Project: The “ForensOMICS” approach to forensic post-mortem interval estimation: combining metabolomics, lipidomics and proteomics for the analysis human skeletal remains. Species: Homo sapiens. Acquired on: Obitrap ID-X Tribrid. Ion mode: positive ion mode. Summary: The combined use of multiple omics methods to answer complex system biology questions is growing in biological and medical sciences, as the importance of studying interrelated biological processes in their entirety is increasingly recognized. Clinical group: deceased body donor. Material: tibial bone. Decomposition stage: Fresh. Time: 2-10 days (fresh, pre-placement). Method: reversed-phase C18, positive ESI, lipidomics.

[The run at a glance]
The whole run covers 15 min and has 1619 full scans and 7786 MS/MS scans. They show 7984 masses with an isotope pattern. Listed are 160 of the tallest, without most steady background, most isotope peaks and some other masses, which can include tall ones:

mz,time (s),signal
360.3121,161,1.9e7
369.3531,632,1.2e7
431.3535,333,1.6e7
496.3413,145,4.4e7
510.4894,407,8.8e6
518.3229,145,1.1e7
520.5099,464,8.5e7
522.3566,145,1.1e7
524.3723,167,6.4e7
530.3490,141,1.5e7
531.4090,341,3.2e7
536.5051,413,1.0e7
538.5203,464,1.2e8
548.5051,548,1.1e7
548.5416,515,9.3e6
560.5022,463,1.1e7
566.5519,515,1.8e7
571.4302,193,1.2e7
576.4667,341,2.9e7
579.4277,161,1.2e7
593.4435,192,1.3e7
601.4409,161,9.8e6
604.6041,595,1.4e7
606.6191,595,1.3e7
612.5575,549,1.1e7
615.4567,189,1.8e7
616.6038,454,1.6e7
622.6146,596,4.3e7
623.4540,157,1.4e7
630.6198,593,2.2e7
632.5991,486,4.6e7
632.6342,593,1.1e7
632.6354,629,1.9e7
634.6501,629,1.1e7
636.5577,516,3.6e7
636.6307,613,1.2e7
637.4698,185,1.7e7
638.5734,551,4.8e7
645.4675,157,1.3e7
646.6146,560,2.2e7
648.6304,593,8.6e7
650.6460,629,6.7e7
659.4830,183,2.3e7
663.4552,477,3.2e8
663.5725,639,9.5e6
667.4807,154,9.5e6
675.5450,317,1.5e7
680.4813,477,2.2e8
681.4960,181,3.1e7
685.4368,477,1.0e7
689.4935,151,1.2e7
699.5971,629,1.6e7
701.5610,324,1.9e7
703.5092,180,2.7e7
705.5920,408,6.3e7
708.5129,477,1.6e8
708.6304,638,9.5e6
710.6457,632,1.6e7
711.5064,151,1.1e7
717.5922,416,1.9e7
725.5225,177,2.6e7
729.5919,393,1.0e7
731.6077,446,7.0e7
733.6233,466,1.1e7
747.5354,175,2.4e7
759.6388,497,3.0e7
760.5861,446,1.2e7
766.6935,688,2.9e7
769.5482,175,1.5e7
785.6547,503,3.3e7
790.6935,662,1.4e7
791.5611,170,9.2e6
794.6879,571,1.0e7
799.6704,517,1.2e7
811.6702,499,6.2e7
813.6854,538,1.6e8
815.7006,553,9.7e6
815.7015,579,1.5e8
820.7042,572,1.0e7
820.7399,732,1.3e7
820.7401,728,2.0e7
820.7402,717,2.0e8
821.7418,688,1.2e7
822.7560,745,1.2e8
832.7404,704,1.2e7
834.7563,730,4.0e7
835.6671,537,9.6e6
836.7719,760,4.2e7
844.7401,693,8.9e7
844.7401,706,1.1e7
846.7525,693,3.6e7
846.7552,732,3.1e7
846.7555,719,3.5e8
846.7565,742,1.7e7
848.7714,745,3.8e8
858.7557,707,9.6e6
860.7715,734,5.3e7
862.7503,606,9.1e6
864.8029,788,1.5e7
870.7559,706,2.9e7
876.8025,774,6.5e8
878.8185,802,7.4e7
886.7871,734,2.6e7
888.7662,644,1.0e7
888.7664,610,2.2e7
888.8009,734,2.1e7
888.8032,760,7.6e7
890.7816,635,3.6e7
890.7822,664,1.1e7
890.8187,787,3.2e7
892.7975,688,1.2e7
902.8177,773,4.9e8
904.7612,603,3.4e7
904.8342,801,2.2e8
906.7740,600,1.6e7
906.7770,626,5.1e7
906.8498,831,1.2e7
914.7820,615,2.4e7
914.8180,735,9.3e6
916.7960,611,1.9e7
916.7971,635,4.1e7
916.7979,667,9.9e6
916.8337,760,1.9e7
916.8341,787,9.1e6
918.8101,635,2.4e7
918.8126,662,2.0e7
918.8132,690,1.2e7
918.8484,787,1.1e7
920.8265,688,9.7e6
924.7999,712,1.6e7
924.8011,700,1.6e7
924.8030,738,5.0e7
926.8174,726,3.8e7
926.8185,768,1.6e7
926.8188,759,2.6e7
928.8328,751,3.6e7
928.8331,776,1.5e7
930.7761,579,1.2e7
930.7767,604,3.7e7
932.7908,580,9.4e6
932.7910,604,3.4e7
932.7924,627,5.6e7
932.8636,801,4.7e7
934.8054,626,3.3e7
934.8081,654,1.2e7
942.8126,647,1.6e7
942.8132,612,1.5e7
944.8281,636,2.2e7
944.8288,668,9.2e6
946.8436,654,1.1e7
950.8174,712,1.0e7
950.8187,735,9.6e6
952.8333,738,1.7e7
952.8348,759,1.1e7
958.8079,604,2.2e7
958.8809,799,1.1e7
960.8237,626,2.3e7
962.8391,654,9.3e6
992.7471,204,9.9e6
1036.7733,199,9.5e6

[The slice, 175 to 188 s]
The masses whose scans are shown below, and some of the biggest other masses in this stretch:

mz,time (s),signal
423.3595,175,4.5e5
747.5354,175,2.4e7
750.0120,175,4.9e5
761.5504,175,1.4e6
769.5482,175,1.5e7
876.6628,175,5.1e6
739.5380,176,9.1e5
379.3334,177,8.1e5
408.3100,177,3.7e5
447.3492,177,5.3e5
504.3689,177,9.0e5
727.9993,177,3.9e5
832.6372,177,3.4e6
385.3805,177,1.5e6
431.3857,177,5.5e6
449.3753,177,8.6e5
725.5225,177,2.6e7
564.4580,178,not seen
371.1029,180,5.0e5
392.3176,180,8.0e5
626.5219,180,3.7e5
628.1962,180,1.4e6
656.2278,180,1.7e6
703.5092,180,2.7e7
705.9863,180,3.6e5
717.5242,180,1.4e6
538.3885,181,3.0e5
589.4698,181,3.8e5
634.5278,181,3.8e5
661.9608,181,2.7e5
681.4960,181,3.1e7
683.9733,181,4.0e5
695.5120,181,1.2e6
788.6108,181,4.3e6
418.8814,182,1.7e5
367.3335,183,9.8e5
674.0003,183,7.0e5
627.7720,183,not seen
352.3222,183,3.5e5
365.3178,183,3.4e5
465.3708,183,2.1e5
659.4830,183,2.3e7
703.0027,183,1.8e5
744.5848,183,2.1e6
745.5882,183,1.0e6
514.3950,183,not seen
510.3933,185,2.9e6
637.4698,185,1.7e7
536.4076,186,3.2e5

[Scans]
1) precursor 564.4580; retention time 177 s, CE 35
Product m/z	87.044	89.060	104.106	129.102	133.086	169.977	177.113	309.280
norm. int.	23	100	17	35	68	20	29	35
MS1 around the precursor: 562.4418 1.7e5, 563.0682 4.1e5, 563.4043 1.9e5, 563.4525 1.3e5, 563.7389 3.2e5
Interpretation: Low-mass fragments fit 129.102 C6H13N2O+, 89.060 C4H9O2+, 87.044 C4H7O2+. Often a marker: 89.060 (polyethylene glycol unit); isomers are possible. Formula: undetermined. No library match.

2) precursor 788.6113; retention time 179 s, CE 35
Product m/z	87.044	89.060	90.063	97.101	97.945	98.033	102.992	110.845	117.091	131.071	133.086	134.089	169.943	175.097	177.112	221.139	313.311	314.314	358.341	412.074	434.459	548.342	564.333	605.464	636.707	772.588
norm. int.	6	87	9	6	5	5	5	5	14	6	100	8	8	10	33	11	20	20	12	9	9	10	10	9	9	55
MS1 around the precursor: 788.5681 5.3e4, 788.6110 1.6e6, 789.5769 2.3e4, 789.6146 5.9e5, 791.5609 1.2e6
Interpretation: [M+NH4]+ of C40H82O13; a weak lead is CCCCCCCCCCCCCCCCOCCOCCOCCOCCOCCOCCOCCOCCOCCOCCOCCOCCO or something close to it.
Peak formulas, by exact mass:
  313.311: C20H41O2+
  221.139: C10H21O5+
  177.112: C8H17O4+
  175.097: C8H15O4+
  131.071: C6H11O3+
  117.091: C6H13O2+
  97.101: C7H13+
  89.060: C4H9O2+
  87.044: C4H7O2+

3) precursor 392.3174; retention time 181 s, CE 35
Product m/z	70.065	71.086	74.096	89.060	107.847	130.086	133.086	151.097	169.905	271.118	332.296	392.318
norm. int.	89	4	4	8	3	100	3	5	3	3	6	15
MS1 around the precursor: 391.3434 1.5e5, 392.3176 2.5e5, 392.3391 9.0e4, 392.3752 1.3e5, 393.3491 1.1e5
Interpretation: Ranked ion formulas (unconfirmed): C24H42NO3+ 0.81. Top candidate: [M+H]+ of C24H41NO3. Assuming C24H42NO3+: assigned product ions: 332.296 C22H38NO+, 130.086 C6H12NO2+, 71.086 C5H11+, 70.065 C4H8N+. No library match.

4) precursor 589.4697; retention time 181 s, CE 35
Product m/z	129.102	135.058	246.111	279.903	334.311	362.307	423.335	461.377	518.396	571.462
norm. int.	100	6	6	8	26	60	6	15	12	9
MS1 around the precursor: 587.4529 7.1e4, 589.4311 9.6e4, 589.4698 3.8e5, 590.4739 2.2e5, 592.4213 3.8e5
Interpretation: Ranked ion formulas (unconfirmed): C34H61N4O4+ 0.52. Top candidate: [M+H]+ of C34H60N4O4. Assuming C34H61N4O4+: peaks explained: 518.396 C30H52N3O4+, 362.307 C23H40NO2+, 334.311 C22H40NO+, 129.102 C6H13N2O+. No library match.

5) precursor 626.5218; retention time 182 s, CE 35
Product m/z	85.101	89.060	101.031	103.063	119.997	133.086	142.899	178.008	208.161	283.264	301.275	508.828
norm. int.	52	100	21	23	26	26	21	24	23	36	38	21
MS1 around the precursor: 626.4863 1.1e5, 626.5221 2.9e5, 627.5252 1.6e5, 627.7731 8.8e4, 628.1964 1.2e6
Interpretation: Best ion formula, uncertain: C33H72NO9+. The call may need more than this one scan.
Peak formulas, by exact mass:
  301.275: C18H37O3+
  283.264: C18H35O2+
  85.101: C6H13+

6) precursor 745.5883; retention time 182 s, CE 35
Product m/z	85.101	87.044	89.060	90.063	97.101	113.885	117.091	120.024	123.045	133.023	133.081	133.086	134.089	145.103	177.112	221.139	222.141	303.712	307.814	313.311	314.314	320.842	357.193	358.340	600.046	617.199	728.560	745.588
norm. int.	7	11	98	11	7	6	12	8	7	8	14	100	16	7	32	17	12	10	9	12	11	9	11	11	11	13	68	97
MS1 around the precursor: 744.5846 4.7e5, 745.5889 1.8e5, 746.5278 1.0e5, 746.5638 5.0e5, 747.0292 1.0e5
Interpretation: Best ion formula, uncertain: C38H82NO12+. What was isolated is the M+1 isotope of that ion.

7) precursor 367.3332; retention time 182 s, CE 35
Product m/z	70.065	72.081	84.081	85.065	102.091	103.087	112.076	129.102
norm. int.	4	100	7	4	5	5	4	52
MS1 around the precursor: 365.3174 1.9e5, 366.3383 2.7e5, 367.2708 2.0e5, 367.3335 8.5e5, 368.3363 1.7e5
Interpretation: Best ion formula, uncertain: C22H43N2O2+.
Peak formulas, by exact mass:
  129.102: C6H13N2O+
  112.076: C6H10NO+
  103.087: C4H11N2O+
  102.091: C5H12NO+
  84.081: C5H10N+
  72.081: C4H10N+

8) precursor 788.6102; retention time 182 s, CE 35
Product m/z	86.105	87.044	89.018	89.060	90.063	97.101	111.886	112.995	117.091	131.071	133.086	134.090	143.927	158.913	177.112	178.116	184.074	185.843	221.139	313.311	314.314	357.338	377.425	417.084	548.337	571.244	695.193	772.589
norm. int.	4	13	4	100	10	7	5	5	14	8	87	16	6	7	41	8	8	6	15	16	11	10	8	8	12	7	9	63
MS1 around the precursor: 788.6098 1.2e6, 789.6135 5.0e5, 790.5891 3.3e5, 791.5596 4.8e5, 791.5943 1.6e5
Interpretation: [M+NH4]+ of C40H82O13; a weak lead is CCCCCCCCCCCCCCCCOCCOCCOCCOCCOCCOCCOCCOCCOCCOCCOCCOCCO or something close to it.
Peak formulas, by exact mass:
  313.311: C20H41O2+
  221.139: C10H21O5+
  177.112: C8H17O4+
  131.071: C6H11O3+
  117.091: C6H13O2+
  97.101: C7H13+
  89.060: C4H9O2+
  87.044: C4H7O2+

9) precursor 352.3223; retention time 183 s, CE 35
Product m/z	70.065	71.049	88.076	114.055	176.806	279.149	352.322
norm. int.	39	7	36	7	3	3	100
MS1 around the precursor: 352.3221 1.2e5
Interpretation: C22H42NO2+; most likely C22H41NO2 as [M+H]+. No structure assigned.
Peak formulas, by exact mass:
  352.322: C22H42NO2+ precursor
  114.055: C5H8NO2+
  88.076: C4H10NO+
  71.049: C4H7O+
  70.065: C4H8N+
Chance of each structure for C22H41NO2 [M+H]+:
  12% N-(4-oxobutyl)octadec-9-enamide, CCCCCCCCC=CCCCCCCCC(=O)NCCCC=O
  88% none of these

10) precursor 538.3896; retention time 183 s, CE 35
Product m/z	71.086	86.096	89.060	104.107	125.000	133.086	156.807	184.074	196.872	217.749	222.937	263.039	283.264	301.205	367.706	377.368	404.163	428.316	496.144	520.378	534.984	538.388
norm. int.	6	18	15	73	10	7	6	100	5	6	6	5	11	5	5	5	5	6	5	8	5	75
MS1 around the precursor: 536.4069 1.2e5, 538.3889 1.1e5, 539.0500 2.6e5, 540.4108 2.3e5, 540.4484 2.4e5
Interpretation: Ion formula C27H57NO7P+; adduct and structure open. Likely class: Glycerophospholipids.
Peak formulas, by exact mass:
  538.388: C27H57NO7P+ precursor
  520.378: C27H55NO6P+ (loss of H2O)
  283.264: C18H35O2+
  184.074: C5H15NO4P+
  125.000: C2H6O4P+
  104.107: C5H14NO+
  86.096: C5H12N+
  71.086: C5H11+

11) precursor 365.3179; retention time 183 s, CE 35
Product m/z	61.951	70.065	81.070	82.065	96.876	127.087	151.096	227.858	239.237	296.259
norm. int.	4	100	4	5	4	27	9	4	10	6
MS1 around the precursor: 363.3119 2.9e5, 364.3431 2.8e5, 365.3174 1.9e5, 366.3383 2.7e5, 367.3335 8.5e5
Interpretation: Low-mass fragments fit 151.096 C6H15O4+, 127.087 C6H11N2O+, 82.065 C5H8N+, 70.065 C4H8N+. Often a marker: 70.065 (proline immonium); isomers are possible. Ranked ion formulas (unconfirmed): C22H41N2O2+ 0.45. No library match.

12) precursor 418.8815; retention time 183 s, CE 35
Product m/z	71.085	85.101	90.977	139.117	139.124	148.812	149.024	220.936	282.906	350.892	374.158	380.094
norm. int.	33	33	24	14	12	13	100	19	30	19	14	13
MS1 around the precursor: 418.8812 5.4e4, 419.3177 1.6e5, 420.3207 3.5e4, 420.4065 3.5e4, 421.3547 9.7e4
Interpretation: Low-mass fragments fit 85.101 C6H13+, 71.085 C5H11+. Formula: undetermined. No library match. The spectrum may be mixed.

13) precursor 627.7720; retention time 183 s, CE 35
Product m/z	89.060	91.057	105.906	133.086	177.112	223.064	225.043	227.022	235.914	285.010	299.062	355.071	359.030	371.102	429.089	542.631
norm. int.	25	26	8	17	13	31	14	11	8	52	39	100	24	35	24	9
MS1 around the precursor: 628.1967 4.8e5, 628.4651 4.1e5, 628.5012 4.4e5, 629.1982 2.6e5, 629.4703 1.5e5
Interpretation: Likely siloxane background ion.

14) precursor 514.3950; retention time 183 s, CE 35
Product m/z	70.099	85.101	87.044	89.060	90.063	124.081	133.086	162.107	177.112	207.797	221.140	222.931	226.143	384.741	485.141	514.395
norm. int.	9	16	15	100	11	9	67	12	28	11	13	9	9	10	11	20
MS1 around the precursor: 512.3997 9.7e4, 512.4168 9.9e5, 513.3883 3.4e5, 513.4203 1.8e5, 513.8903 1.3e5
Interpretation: C25H56NO9+; most likely C25H52O9 as [M+NH4]+. No structure assigned.
Peak formulas, by exact mass:
  514.395: C25H56NO9+ precursor
  226.143: C12H20NO3+
  177.112: C8H17O4+
  89.060: C4H9O2+
  87.044: C4H7O2+
  85.101: C6H13+
Chance of each structure for C25H52O9 [M+NH4]+:
  33% CCCCCCCCCOCCOCCOCCOCCOCCOCCOCCOCCO
  67% none of these

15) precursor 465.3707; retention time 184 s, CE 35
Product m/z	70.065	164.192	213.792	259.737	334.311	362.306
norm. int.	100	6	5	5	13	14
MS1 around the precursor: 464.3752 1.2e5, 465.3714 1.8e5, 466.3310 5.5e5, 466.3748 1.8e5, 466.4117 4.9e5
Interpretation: Low-mass fragments fit 70.065 C4H8N+. Often a marker: 70.065 (proline immonium); isomers are possible. Formula: undetermined. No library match.

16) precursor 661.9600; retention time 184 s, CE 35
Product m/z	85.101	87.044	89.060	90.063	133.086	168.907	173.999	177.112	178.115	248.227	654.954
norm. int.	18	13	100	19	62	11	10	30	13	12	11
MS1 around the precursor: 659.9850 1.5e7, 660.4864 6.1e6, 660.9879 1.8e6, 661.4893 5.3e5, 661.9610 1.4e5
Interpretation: Low-mass fragments fit 89.060 C4H9O2+, 87.044 C4H7O2+, 85.101 C6H13+. Often a marker: 89.060 (polyethylene glycol unit); isomers are possible. Formula: undetermined. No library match. The spectrum may be mixed.

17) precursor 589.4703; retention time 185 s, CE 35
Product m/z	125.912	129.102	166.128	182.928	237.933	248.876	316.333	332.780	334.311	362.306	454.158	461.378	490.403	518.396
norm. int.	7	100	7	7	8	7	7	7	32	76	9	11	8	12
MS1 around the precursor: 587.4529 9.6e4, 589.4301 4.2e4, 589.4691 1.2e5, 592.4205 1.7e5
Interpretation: Low-mass fragments fit 129.102 C6H13N2O+. Ranked ion formulas (unconfirmed): C34H61N4O4+ 0.15. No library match.

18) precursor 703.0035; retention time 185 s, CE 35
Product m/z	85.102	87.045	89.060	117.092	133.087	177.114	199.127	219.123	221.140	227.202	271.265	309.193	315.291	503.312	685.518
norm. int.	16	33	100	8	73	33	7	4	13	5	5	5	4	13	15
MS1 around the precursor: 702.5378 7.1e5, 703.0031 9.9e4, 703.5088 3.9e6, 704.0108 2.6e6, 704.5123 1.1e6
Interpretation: Low-mass fragments fit 89.060 C4H9O2+, 87.045 C4H7O2+, 85.102 C6H13+. Often a marker: 89.060 (polyethylene glycol unit); isomers are possible. Formula: undetermined. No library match. The spectrum may be mixed.

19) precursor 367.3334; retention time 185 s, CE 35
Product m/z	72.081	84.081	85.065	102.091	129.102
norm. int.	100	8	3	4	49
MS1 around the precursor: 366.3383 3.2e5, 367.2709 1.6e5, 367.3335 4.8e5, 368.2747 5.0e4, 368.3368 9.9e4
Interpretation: C22H43N2O2+; most likely C22H42N2O2 as [M+H]+. No structure assigned.
Peak formulas, by exact mass:
  129.102: C6H13N2O+
  84.081: C5H10N+
  72.081: C4H10N+
Chance of each structure for C22H42N2O2 [M+H]+:
  14% CCCCCCCCCCCCCCCC(=O)NCC(=O)N1CCCC1 (in silico)
  86% none of these

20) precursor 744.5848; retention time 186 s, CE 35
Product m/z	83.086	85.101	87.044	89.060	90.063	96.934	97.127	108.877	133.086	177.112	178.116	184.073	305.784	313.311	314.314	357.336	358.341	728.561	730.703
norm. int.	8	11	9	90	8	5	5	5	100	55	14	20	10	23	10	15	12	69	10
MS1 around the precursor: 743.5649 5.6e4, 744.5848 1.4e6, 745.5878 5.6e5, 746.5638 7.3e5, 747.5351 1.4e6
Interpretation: [M+NH4]+ of C38H78O12; a weak lead is CCCCCCCCCCCCCCCCOCCOCCOCCOCCOCCOCCOCCOCCOCCOCCOCCO or something close to it.
Peak formulas, by exact mass:
  357.336: C22H45O3+
  313.311: C20H41O2+
  177.112: C8H17O4+
  89.060: C4H9O2+
  87.044: C4H7O2+
  85.101: C6H13+
  83.086: C6H11+
Chance of each structure for C38H78O12 [M+NH4]+:
  30% CCCCCCCCCCCCCCCCOCCOCCOCCOCCOCCOCCOCCOCCOCCOCCOCCO
  70% none of these

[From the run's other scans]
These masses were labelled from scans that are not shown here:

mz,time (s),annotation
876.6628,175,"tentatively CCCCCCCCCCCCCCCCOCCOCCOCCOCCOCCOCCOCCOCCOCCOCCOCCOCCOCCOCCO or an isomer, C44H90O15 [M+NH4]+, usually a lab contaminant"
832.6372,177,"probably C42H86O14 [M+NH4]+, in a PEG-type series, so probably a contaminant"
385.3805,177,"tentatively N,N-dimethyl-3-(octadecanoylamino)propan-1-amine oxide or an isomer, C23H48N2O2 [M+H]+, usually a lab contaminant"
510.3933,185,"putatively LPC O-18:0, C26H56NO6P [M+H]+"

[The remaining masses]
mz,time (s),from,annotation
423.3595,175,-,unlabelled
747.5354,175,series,"probably a PEG-type polymer or detergent, in a series 44.026 Da apart in neutral mass"
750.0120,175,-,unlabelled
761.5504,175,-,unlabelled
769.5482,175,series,"probably a PEG-type polymer or detergent, in a series 44.026 Da apart in neutral mass"
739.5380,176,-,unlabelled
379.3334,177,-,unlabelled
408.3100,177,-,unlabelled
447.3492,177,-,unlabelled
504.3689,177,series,"probably a PEG-type polymer or detergent, in a series 44.026 Da apart in neutral mass"
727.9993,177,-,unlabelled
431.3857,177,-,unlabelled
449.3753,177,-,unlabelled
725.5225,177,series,"probably a PEG-type polymer or detergent, in a series 44.026 Da apart in neutral mass"
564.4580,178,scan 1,unlabelled
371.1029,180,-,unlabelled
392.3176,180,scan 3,unlabelled
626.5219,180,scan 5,tentatively C33H72NO9+
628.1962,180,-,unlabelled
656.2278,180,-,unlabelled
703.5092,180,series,"probably a PEG-type polymer or detergent, in a series 44.026 Da apart in neutral mass"
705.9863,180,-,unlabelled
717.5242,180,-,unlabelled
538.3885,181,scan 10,C27H57NO7P+
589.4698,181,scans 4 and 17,unlabelled
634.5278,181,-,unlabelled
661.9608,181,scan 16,unlabelled
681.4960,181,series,"probably a PEG-type polymer or detergent, in a series 44.026 Da apart in neutral mass"
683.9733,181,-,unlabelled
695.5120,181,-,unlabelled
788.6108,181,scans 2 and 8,"tentatively CCCCCCCCCCCCCCCCOCCOCCOCCOCCOCCOCCOCCOCCOCCOCCOCCOCCO or an isomer, C40H82O13 [M+NH4]+, usually a lab contaminant"
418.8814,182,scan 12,unlabelled
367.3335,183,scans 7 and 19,probably C22H42N2O2 [M+H]+
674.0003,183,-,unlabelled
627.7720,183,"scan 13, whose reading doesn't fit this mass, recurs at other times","unlabelled (perhaps background, or a peak's tail)"
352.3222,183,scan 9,probably C22H41NO2 [M+H]+
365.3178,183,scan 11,unlabelled
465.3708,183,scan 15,unlabelled
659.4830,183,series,"probably a PEG-type polymer or detergent, in a series 44.026 Da apart in neutral mass"
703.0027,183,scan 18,unlabelled
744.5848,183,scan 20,"tentatively CCCCCCCCCCCCCCCCOCCOCCOCCOCCOCCOCCOCCOCCOCCOCCOCCO or an isomer, C38H78O12 [M+NH4]+, usually a lab contaminant"
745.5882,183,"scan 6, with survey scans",probably an isotope peak of 744.5848
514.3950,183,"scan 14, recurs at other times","probably C25H52O9 [M+NH4]+ (not in the survey scan, so doubtful) (perhaps background, or a peak's tail)"
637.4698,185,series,"probably a PEG-type polymer or detergent, in a series 44.026 Da apart in neutral mass"
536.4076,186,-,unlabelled